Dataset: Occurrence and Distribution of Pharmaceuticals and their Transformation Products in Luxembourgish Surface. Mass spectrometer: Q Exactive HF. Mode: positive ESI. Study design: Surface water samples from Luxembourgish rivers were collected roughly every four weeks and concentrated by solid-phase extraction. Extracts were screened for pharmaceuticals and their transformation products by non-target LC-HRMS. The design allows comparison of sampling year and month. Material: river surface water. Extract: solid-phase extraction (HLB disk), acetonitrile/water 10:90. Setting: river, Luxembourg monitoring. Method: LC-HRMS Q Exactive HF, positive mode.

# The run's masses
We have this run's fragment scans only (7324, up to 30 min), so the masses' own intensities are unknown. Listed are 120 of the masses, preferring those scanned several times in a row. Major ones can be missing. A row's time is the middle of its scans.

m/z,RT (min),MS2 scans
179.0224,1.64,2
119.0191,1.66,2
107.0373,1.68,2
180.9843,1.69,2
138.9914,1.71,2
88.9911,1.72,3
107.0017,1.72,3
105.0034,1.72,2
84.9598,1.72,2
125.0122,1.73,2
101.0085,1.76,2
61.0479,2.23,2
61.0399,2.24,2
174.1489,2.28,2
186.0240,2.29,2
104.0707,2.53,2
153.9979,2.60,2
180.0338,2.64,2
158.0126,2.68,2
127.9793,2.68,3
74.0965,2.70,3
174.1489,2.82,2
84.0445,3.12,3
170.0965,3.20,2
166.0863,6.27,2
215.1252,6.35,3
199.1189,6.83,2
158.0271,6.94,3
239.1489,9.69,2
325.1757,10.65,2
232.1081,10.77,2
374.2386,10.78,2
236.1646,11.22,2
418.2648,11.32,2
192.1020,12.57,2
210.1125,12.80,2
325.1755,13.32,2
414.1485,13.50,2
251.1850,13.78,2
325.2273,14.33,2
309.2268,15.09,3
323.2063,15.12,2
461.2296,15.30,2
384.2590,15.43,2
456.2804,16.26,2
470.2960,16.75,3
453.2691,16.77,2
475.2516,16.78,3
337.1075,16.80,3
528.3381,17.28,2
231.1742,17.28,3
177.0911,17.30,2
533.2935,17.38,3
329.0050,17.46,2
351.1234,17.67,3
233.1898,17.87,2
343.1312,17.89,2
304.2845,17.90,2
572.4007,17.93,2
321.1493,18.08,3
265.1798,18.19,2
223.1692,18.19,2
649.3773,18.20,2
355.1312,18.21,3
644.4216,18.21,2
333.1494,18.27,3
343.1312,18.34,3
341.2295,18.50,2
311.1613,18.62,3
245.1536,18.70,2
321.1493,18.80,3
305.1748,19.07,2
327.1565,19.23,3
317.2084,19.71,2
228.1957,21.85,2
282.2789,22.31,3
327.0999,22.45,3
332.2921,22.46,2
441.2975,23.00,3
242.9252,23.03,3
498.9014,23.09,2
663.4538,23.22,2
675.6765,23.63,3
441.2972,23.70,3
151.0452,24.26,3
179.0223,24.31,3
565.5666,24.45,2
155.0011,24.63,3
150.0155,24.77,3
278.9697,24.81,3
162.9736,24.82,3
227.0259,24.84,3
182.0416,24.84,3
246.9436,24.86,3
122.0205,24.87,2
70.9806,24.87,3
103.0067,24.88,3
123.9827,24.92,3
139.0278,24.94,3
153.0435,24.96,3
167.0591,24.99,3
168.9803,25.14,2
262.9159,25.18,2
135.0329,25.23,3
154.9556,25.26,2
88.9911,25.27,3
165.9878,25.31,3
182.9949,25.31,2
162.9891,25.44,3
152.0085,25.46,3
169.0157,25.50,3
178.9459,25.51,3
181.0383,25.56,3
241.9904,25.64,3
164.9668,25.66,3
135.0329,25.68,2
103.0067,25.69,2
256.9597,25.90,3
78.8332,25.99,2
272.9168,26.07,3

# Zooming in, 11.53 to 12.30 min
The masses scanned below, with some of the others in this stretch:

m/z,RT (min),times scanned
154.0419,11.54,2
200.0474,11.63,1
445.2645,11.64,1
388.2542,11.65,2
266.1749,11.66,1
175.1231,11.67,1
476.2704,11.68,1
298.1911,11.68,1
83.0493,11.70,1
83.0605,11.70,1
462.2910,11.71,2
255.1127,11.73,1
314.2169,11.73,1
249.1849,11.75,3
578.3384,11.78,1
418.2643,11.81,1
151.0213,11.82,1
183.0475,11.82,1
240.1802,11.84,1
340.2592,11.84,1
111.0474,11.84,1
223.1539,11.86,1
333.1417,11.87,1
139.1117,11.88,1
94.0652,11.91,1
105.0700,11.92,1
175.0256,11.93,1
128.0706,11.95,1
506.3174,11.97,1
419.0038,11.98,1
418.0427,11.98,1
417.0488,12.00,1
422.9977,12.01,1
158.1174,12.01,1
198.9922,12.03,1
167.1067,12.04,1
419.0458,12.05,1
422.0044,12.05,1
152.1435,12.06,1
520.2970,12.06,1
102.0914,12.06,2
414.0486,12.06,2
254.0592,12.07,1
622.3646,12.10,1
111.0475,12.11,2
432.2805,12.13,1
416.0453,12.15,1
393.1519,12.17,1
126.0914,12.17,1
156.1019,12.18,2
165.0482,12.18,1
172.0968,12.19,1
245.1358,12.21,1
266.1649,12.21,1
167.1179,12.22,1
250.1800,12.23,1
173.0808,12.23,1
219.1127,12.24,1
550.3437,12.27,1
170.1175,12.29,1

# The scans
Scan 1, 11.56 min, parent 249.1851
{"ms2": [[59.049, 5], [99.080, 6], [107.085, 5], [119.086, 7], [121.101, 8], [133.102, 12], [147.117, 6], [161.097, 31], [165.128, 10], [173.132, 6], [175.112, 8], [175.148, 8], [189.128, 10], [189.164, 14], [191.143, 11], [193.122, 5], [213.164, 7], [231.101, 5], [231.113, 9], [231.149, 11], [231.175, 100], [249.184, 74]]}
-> Ion C16H25O2+, likely [M+H]+ of C16H24O2; structure open.
Annotated peaks: 59.049 C3H7O+; 99.080 C6H11O+; 107.085 C8H11+; 119.086 C9H11+; 121.101 C9H13+; 133.102 C10H13+; 147.117 C11H15+; 161.097 C11H13O+ (C5H12O lost); 165.128 C11H17O+ (C5H8O lost); 173.132 C13H17+ (C3H8O2 lost); 175.112 C12H15O+ (C4H10O lost); 175.148 C13H19+ (C3H6O2 lost); 189.128 C13H17O+ (C3H8O lost); 189.164 C14H21+ (C2H4O2 lost); 191.143 C13H19O+ (C3H6O lost); 193.122 C12H17O2+ (C4H8 lost); 213.164 C16H21+ (2 H2O lost); 231.175 C16H23O+ (H2O lost); 249.184 C16H25O2+ (precursor)

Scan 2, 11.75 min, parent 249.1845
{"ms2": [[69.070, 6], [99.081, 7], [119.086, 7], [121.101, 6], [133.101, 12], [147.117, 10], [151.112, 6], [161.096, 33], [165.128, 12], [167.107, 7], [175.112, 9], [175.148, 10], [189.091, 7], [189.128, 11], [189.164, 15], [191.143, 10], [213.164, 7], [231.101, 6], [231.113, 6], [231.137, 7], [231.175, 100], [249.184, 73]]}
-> Ion C16H25O2+, likely [M+H]+ of C16H24O2; structure open.
Annotated peaks: 69.070 C5H9+; 99.081 C6H11O+; 119.086 C9H11+; 121.101 C9H13+; 133.101 C10H13+; 147.117 C11H15+; 151.112 C10H15O+ (C6H10O lost); 161.096 C11H13O+ (C5H12O lost); 165.128 C11H17O+ (C5H8O lost); 167.107 C10H15O2+ (C6H10 lost); 175.112 C12H15O+ (C4H10O lost); 175.148 C13H19+ (C3H6O2 lost); 189.128 C13H17O+ (C3H8O lost); 189.164 C14H21+ (C2H4O2 lost); 191.143 C13H19O+ (C3H6O lost); 213.164 C16H21+ (2 H2O lost); 231.175 C16H23O+ (H2O lost); 249.184 C16H25O2+ (precursor)

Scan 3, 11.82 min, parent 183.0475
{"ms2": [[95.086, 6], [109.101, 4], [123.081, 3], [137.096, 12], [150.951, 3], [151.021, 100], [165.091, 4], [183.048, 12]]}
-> Best ion formula, uncertain: C9H11O2S+.
Annotated peaks: 95.086 C7H11+ (C2O2S lost); 151.021 C8H7OS+ (CH4O lost); 183.048 C9H11O2S+ (precursor)

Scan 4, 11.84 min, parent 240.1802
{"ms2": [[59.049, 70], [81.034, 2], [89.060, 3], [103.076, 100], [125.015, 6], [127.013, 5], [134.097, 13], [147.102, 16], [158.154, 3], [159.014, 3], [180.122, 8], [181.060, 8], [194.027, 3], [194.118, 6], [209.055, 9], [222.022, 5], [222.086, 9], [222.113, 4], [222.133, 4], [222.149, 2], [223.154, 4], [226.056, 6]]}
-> [M+NH4]+ of C10H22O5; best candidate, uncertain: Tetraglyme, COCCOCCOCCOCCOC. This scan alone may not settle the call.
Structure candidates for C10H22O5 [M+NH4]+, most likely first: 0.57 Tetraglyme, COCCOCCOCCOCCOC; 0.43 something else
Annotated peaks: 59.049 C3H7O+; 103.076 C5H11O2+; 147.102 C7H15O3+

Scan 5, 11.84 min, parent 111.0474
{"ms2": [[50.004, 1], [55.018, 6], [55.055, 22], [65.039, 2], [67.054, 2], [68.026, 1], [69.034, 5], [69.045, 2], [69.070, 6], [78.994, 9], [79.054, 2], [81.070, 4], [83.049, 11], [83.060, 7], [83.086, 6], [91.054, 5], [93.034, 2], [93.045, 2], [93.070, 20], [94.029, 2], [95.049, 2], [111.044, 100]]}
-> Unknown.

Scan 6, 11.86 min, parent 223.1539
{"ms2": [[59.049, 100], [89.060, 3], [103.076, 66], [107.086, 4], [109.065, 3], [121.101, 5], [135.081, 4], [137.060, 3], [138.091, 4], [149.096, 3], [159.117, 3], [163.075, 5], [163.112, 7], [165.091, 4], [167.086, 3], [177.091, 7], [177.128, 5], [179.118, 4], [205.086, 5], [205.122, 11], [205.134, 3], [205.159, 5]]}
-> Appears at about the same time as scan 4, and together they fit one molecule, C10H22O5, as [M+NH4]+ there and [M+H]+ here. [M+H]+ of C10H22O5; best candidate, uncertain: Tetraglyme, COCCOCCOCCOCCOC. Class: Organooxygen compounds.
Structure candidates for C10H22O5 [M+H]+, most likely first: 0.63 Tetraglyme, COCCOCCOCCOCCOC; 0.37 something else
Annotated peaks: 59.049 C3H7O+; 103.076 C5H11O2+; 121.101 C9H13+; 135.081 C9H11O+

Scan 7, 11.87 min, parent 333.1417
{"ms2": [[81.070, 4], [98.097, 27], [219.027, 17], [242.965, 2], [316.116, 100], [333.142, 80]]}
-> [M+H]+ of C15H19F3N2O3; best candidate, uncertain: Flecainide meta-O-dealkylated, O=C(NCC1CCCCN1)c1cc(O)ccc1OCC(F)(F)F. Class: Benzene and substituted derivatives.
Structure candidates for C15H19F3N2O3 [M+H]+, most likely first: 0.69 Flecainide meta-O-dealkylated, O=C(NCC1CCCCN1)c1cc(O)ccc1OCC(F)(F)F; 0.31 something else
Annotated peaks: 98.097 C6H12N+; 219.027 C9H6F3O3+; 316.116 C15H17F3NO3+ (NH3 lost); 333.142 C15H20F3N2O3+ (precursor)

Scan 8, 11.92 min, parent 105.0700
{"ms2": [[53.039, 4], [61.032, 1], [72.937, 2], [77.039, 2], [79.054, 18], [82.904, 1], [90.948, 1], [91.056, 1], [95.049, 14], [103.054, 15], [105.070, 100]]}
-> The ion is C8H9+.

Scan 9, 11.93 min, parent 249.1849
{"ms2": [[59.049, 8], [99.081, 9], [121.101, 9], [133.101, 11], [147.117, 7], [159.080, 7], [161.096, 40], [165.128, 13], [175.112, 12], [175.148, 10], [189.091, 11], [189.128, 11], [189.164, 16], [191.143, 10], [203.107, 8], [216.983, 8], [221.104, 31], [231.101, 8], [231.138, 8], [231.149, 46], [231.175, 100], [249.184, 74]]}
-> Ion C16H25O2+, likely [M+H]+ of C16H24O2; structure open.
Annotated peaks: 59.049 C3H7O+; 99.081 C6H11O+; 121.101 C9H13+; 133.101 C10H13+; 147.117 C11H15+; 161.096 C11H13O+ (C5H12O lost); 165.128 C11H17O+ (C5H8O lost); 175.112 C12H15O+ (C4H10O lost); 175.148 C13H19+ (C3H6O2 lost); 189.128 C13H17O+ (C3H8O lost); 189.164 C14H21+ (C2H4O2 lost); 191.143 C13H19O+ (C3H6O lost); 231.175 C16H23O+ (H2O lost); 249.184 C16H25O2+ (precursor)

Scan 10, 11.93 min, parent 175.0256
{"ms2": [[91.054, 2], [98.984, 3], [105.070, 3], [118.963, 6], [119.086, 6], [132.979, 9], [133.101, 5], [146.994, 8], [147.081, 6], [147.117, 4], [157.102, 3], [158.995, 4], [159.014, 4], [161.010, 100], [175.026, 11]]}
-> Likely calcium adduct ion: CaC3H12O4Na+.

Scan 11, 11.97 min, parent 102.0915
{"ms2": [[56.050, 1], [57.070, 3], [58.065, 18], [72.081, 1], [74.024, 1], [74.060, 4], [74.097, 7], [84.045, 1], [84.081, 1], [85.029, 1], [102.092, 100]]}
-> The ion is C5H12NO+.
Annotated peaks: 56.050 C3H6N+ (C2H6O lost); 57.070 C4H9+ (CH3NO lost); 58.065 C3H8N+ (C2H4O lost); 72.081 C4H10N+ (CH2O lost); 74.060 C3H8NO+ (C2H4 lost); 74.097 C4H12N+ (CO lost); 84.081 C5H10N+ (H2O lost); 102.092 C5H12NO+ (precursor)

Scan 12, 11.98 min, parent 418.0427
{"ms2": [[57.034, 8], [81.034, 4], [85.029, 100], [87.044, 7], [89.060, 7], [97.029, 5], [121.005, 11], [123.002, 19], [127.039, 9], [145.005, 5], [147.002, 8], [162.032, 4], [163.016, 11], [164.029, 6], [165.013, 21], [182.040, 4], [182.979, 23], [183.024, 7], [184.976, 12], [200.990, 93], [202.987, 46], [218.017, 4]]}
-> Fragments with one fitting formula: 127.039 C6H7O3+, 97.029 C5H5O2+, 89.060 C4H9O2+, 87.044 C4H7O2+, 85.029 C4H5O2+, 57.034 C3H5O+.

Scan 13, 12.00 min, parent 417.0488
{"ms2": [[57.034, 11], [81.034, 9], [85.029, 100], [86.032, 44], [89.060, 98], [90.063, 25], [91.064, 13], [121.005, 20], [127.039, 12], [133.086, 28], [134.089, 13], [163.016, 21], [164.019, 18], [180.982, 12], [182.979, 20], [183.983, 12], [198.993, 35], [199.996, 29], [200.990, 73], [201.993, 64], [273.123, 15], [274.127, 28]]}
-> Fragments with one fitting formula: 133.086 C6H13O3+, 127.039 C6H7O3+, 89.060 C4H9O2+, 85.029 C4H5O2+, 81.034 C5H5O+, 57.034 C3H5O+. Possible markers: 133.086 (polyethylene glycol unit), 89.060 (polyethylene glycol unit).

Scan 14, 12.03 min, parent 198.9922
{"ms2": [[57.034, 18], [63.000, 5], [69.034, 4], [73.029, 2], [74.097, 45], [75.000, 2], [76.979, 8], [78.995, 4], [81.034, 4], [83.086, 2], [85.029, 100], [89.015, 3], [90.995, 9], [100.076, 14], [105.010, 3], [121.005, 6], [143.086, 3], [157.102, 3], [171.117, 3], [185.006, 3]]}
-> Best ion formula, uncertain: C6H9Cl2O3+. Another ion of the same compound would help confirm this.
Annotated peaks: 57.034 C3H5O+; 63.000 C2H4Cl+; 76.979 C2H2ClO+; 78.995 C2H4ClO+; 81.034 C5H5O+; 85.029 C4H5O2+; 90.995 C3H4ClO+; 121.005 C4H6ClO2+ (C2H3ClO lost)

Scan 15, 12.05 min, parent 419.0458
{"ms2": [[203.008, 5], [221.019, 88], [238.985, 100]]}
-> Ranked ion formulas (unconfirmed): C19H16ClN2O5S+ 0.28.

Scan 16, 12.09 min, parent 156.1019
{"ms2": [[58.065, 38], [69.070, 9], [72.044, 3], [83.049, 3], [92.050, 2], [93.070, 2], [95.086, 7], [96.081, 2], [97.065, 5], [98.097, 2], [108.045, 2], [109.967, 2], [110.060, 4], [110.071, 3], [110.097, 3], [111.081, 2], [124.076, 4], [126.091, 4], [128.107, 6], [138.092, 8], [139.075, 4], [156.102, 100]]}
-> The ion is C8H14NO2+.
Annotated peaks: 58.065 C3H8N+ (C5H6O2 lost); 69.070 C5H9+ (C3H5NO2 lost); 72.044 C3H6NO+ (C5H8O lost); 83.049 C5H7O+ (C3H7NO lost); 92.050 C6H6N+; 93.070 C7H9+ (CH5NO2 lost); 95.086 C7H11+ (CH3NO2 lost); 96.081 C6H10N+ (C2H4O2 lost); 97.065 C6H9O+ (C2H5NO lost); 98.097 C6H12N+ (C2H2O2 lost); 108.045 C6H6NO+; 110.060 C6H8NO+ (C2H6O lost); 110.097 C7H12N+ (CH2O2 lost); 111.081 C7H11O+ (CH3NO lost); 124.076 C7H10NO+ (CH4O lost); 126.091 C7H12NO+ (CH2O lost); 128.107 C7H14NO+ (CO lost); 138.092 C8H12NO+ (H2O lost); 139.075 C8H11O2+ (NH3 lost); 156.102 C8H14NO2+ (precursor)

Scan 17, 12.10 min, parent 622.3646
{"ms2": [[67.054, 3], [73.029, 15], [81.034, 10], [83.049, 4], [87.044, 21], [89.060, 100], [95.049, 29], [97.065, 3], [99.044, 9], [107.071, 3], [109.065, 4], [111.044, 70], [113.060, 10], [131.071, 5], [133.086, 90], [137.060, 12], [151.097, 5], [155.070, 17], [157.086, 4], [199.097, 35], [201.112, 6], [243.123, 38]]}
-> Ranked ion formulas (unconfirmed): C26H56NO15+ 0.29. Fragments with one fitting formula: 155.070 C8H11O3+, 133.086 C6H13O3+, 131.071 C6H11O3+, 113.060 C6H9O2+, 111.044 C6H7O2+, 99.044 C5H7O2+, 95.049 C6H7O+, 89.060 C4H9O2+, 87.044 C4H7O2+, 81.034 C5H5O+, 73.029 C3H5O2+. Possible markers: 133.086 (polyethylene glycol unit), 89.060 (polyethylene glycol unit).

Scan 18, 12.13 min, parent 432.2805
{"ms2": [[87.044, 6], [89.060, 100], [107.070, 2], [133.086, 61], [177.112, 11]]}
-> [M+NH4]+ of C18H38O10; best candidate, uncertain: Nonaethylene glycol, OCCOCCOCCOCCOCCOCCOCCOCCOCCO. Class: Organooxygen compounds.
Structure candidates for C18H38O10 [M+NH4]+, most likely first: 0.68 Nonaethylene glycol, OCCOCCOCCOCCOCCOCCOCCOCCOCCO; 0.32 something else
Annotated peaks: 87.044 C4H7O2+; 89.060 C4H9O2+; 133.086 C6H13O3+; 177.112 C8H17O4+

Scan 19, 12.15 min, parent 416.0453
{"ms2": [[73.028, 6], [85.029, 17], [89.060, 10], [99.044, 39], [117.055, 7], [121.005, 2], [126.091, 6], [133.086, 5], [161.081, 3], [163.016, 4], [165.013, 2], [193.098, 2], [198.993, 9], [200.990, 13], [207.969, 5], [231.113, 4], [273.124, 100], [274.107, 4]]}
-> Best ion formula, uncertain: C12H23Cl3NO8+. What was isolated is the M+2 isotope of that ion.

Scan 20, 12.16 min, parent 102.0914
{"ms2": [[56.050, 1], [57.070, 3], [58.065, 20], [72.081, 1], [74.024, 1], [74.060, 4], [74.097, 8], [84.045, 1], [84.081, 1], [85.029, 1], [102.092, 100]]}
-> The ion is C5H12NO+.
Annotated peaks: 56.050 C3H6N+ (C2H6O lost); 57.070 C4H9+ (CH3NO lost); 58.065 C3H8N+ (C2H4O lost); 72.081 C4H10N+ (CH2O lost); 74.060 C3H8NO+ (C2H4 lost); 74.097 C4H12N+ (CO lost); 84.081 C5H10N+ (H2O lost); 102.092 C5H12NO+ (precursor)

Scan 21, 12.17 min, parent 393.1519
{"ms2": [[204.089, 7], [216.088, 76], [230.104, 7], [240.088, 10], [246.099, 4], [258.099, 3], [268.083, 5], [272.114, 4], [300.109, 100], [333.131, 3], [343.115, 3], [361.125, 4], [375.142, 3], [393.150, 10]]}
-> [M+H]+ of C16H20N6O6; best candidate, uncertain: COC(=O)NC(C(=O)OC)C(O)Cc1c(C)nc2n(C)c3nc[nH]c3c(=O)n12. Class: Carboxylic acids and derivatives.
Structure candidates for C16H20N6O6 [M+H]+, most likely first: 0.67 COC(=O)NC(C(=O)OC)C(O)Cc1c(C)nc2n(C)c3nc[nH]c3c(=O)n12; 0.03 COC(=O)NC(CC(O)c1c(C)nc2n(C)c3nc[nH]c3c(=O)n12)C(=O)OC (in silico); 0.30 something else
Annotated peaks: 204.089 C9H10N5O+; 216.088 C10H10N5O+; 230.104 C11H12N5O+; 240.088 C12H10N5O+; 246.099 C11H12N5O2+; 300.109 C14H14N5O3+ (C2H7NO3 lost); 393.150 C16H21N6O6+ (precursor)

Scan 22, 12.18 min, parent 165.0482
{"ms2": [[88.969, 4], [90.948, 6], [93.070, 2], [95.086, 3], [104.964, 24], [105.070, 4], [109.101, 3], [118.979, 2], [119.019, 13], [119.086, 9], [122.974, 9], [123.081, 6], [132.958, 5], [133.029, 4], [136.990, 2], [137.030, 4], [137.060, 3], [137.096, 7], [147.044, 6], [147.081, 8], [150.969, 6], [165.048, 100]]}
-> Fragments with one fitting formula: 105.070 C8H9+.

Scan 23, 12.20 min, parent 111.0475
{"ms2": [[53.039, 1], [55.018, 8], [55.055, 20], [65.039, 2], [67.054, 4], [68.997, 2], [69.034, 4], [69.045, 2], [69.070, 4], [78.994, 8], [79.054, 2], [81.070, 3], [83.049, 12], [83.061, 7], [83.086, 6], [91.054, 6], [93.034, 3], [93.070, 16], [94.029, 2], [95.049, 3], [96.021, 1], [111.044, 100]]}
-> Unknown.

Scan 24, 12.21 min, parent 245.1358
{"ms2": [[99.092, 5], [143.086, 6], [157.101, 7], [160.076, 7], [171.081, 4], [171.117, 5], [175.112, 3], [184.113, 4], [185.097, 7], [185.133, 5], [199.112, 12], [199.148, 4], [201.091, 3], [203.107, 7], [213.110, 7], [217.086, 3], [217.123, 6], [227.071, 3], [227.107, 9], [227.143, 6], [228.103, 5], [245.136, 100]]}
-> Mass differences fit CH4O to 213.110. Fragments with one fitting formula: 171.117 C13H15+, 157.101 C12H13+, 143.086 C11H11+, 99.092 C5H11N2+.

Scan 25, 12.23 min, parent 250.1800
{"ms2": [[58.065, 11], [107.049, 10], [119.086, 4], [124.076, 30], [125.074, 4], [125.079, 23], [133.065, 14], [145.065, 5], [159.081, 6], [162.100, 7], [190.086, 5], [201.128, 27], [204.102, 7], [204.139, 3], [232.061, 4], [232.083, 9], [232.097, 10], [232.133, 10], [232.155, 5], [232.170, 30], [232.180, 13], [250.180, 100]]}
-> [M+H]+ of C15H23NO2; a weak lead is N,O-Didesvenlafaxine, CNCC(c1ccc(O)cc1)C1(O)CCCCC1 or something close to it.
Structure candidates for C15H23NO2 [M+H]+, most likely first: 0.46 N,O-Didesvenlafaxine, CNCC(c1ccc(O)cc1)C1(O)CCCCC1; 0.05 CNCC1(C)CCCCC1(O)c1cccc(O)c1; 0.04 N,O-Desmethyltramadol, CN(C)CC1CCCCC1(O)c1cccc(O)c1; 0.03 CC(O)C1(c2cccc(O)c2)CCCCN(C)C1 (in silico); 0.42 something else
Annotated peaks: 58.065 C3H8N+; 107.049 C7H7O+; 119.086 C9H11+; 124.076 C7H10NO+; 133.065 C9H9O+; 201.128 C14H17O+; 204.139 C13H18NO+ (C2H6O lost); 232.170 C15H22NO+ (H2O lost); 250.180 C15H24NO2+ (precursor)

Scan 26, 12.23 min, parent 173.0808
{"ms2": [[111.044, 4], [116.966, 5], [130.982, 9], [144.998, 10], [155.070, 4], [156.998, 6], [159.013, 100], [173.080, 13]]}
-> Best ion formula, uncertain: C8H13O4+. Possibly formed in the source. Some main peaks are unassigned, so the spectrum may be mixed.

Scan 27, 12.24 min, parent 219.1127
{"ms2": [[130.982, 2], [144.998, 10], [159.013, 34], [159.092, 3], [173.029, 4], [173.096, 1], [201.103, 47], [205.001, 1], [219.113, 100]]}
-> Ion C12H15N2O2+, likely [M+H]+ of C12H14N2O2; structure open. Class: Benzimidazoles.
Structure candidates for C12H14N2O2 [M+H]+, most likely first: 0.17 3-(5,6-dimethyl-1H-benzimidazol-2-yl)propanoic acid, Cc1cc2nc(CCC(=O)O)[nH]c2cc1C; 0.03 4-(1-methylbenzimidazol-2-yl)butanoic acid, Cn1c(CCCC(=O)O)nc2ccccc21; 0.80 something else
Annotated peaks: 159.092 C10H11N2+ (C2H4O2 lost); 201.103 C12H13N2O+ (H2O lost); 219.113 C12H15N2O2+ (precursor)

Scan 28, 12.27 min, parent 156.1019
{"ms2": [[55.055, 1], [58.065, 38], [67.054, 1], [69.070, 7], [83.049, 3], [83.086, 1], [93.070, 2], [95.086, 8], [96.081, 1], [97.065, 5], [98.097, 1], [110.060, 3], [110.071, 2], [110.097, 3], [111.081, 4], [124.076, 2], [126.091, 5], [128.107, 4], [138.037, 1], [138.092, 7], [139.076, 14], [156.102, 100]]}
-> The ion is C8H14NO2+.
Annotated peaks: 58.065 C3H8N+ (C5H6O2 lost); 69.070 C5H9+ (C3H5NO2 lost); 83.049 C5H7O+ (C3H7NO lost); 93.070 C7H9+ (CH5NO2 lost); 95.086 C7H11+ (CH3NO2 lost); 97.065 C6H9O+ (C2H5NO lost); 110.060 C6H8NO+ (C2H6O lost); 110.097 C7H12N+ (CH2O2 lost); 111.081 C7H11O+ (CH3NO lost); 124.076 C7H10NO+ (CH4O lost); 126.091 C7H12NO+ (CH2O lost); 128.107 C7H14NO+ (CO lost); 138.092 C8H12NO+ (H2O lost); 139.076 C8H11O2+ (NH3 lost); 156.102 C8H14NO2+ (precursor)

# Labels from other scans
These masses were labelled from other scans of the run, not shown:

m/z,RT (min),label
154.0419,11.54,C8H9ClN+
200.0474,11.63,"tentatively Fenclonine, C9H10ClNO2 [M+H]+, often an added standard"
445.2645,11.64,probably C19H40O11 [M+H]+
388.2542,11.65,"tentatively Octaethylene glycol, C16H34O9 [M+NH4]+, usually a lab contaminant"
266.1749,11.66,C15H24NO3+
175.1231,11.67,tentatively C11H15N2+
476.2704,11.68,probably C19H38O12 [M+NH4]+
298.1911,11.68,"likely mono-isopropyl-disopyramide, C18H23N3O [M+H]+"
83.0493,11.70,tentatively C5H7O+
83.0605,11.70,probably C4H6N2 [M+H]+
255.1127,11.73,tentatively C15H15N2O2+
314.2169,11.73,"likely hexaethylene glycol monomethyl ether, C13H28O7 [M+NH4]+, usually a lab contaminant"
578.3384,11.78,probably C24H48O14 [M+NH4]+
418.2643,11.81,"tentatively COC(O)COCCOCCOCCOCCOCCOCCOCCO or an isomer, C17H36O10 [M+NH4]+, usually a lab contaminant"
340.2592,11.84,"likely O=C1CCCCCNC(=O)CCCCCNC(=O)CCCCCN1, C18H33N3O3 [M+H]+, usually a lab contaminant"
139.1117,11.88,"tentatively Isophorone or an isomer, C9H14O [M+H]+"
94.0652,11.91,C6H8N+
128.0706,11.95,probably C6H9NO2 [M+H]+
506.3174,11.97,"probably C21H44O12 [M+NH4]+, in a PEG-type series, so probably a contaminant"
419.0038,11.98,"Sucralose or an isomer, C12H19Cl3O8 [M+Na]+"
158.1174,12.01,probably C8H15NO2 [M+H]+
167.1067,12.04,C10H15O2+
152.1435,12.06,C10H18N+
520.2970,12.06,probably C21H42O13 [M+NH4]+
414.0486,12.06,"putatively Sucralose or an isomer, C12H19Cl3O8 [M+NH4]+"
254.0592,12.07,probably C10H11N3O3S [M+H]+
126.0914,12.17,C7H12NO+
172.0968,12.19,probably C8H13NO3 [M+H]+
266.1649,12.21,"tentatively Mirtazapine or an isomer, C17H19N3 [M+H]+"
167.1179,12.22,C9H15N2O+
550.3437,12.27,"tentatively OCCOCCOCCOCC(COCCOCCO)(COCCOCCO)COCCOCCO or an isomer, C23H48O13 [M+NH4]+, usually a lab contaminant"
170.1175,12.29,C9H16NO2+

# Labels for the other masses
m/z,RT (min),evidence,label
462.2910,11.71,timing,probably [M+NH4]+ of the molecule that gives 445.2645 (C19H40O11)
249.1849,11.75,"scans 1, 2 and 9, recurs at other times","probably C16H24O2 [M+H]+ (perhaps background, or a peak's tail)"
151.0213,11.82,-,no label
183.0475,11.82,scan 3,tentatively C9H11O2S+
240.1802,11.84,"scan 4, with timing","probably [M+NH4]+ of the molecule that gives 223.1539 (tentatively Tetraglyme), usually a lab contaminant"
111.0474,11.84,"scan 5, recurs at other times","no label (perhaps background, or a peak's tail)"
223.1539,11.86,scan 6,"tentatively Tetraglyme, C10H22O5 [M+H]+, usually a lab contaminant"
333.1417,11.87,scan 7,"tentatively Flecainide meta-O-dealkylated, C15H19F3N2O3 [M+H]+"
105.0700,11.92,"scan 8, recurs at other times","probably C8H9+ (perhaps background, or a peak's tail)"
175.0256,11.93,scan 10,probably a calcium adduct ion
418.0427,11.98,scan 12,no label
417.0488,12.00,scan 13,no label
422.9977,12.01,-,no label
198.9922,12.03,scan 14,tentatively C6H9Cl2O3+
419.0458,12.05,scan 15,no label
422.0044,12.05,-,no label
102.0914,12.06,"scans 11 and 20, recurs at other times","C5H12NO+ (perhaps background, or a peak's tail)"
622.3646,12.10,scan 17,no label
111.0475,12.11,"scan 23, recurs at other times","no label (perhaps background, or a peak's tail)"
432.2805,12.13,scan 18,"tentatively Nonaethylene glycol, C18H38O10 [M+NH4]+, usually a lab contaminant"
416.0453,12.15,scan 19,perhaps an isotope peak of C12H23Cl3NO8+
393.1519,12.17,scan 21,"tentatively COC(=O)NC(C(=O)OC)C(O)Cc1c(C)nc2n(C)c3nc[nH]c3c(=O)n12, C16H20N6O6 [M+H]+"
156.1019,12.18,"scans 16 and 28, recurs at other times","C8H14NO2+ (perhaps background, or a peak's tail)"
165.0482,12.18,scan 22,no label
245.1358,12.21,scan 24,no label
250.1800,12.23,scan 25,"tentatively N,O-Didesvenlafaxine or an isomer, C15H23NO2 [M+H]+"
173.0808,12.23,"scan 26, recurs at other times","tentatively C8H13O4+ (the spectrum may be mixed) (perhaps background, or a peak's tail)"
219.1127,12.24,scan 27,probably C12H14N2O2 [M+H]+

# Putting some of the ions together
- At 11.64 min, 2 masses probably come from one molecule, C19H40O11: 445.2645 [M+H]+ and 462.2910 [M+NH4]+.
- At 11.86 min, 2 masses probably come from one molecule, tentatively Tetraglyme (C10H22O5), usually a lab contaminant: 223.1539 [M+H]+ and 240.1802 [M+NH4]+.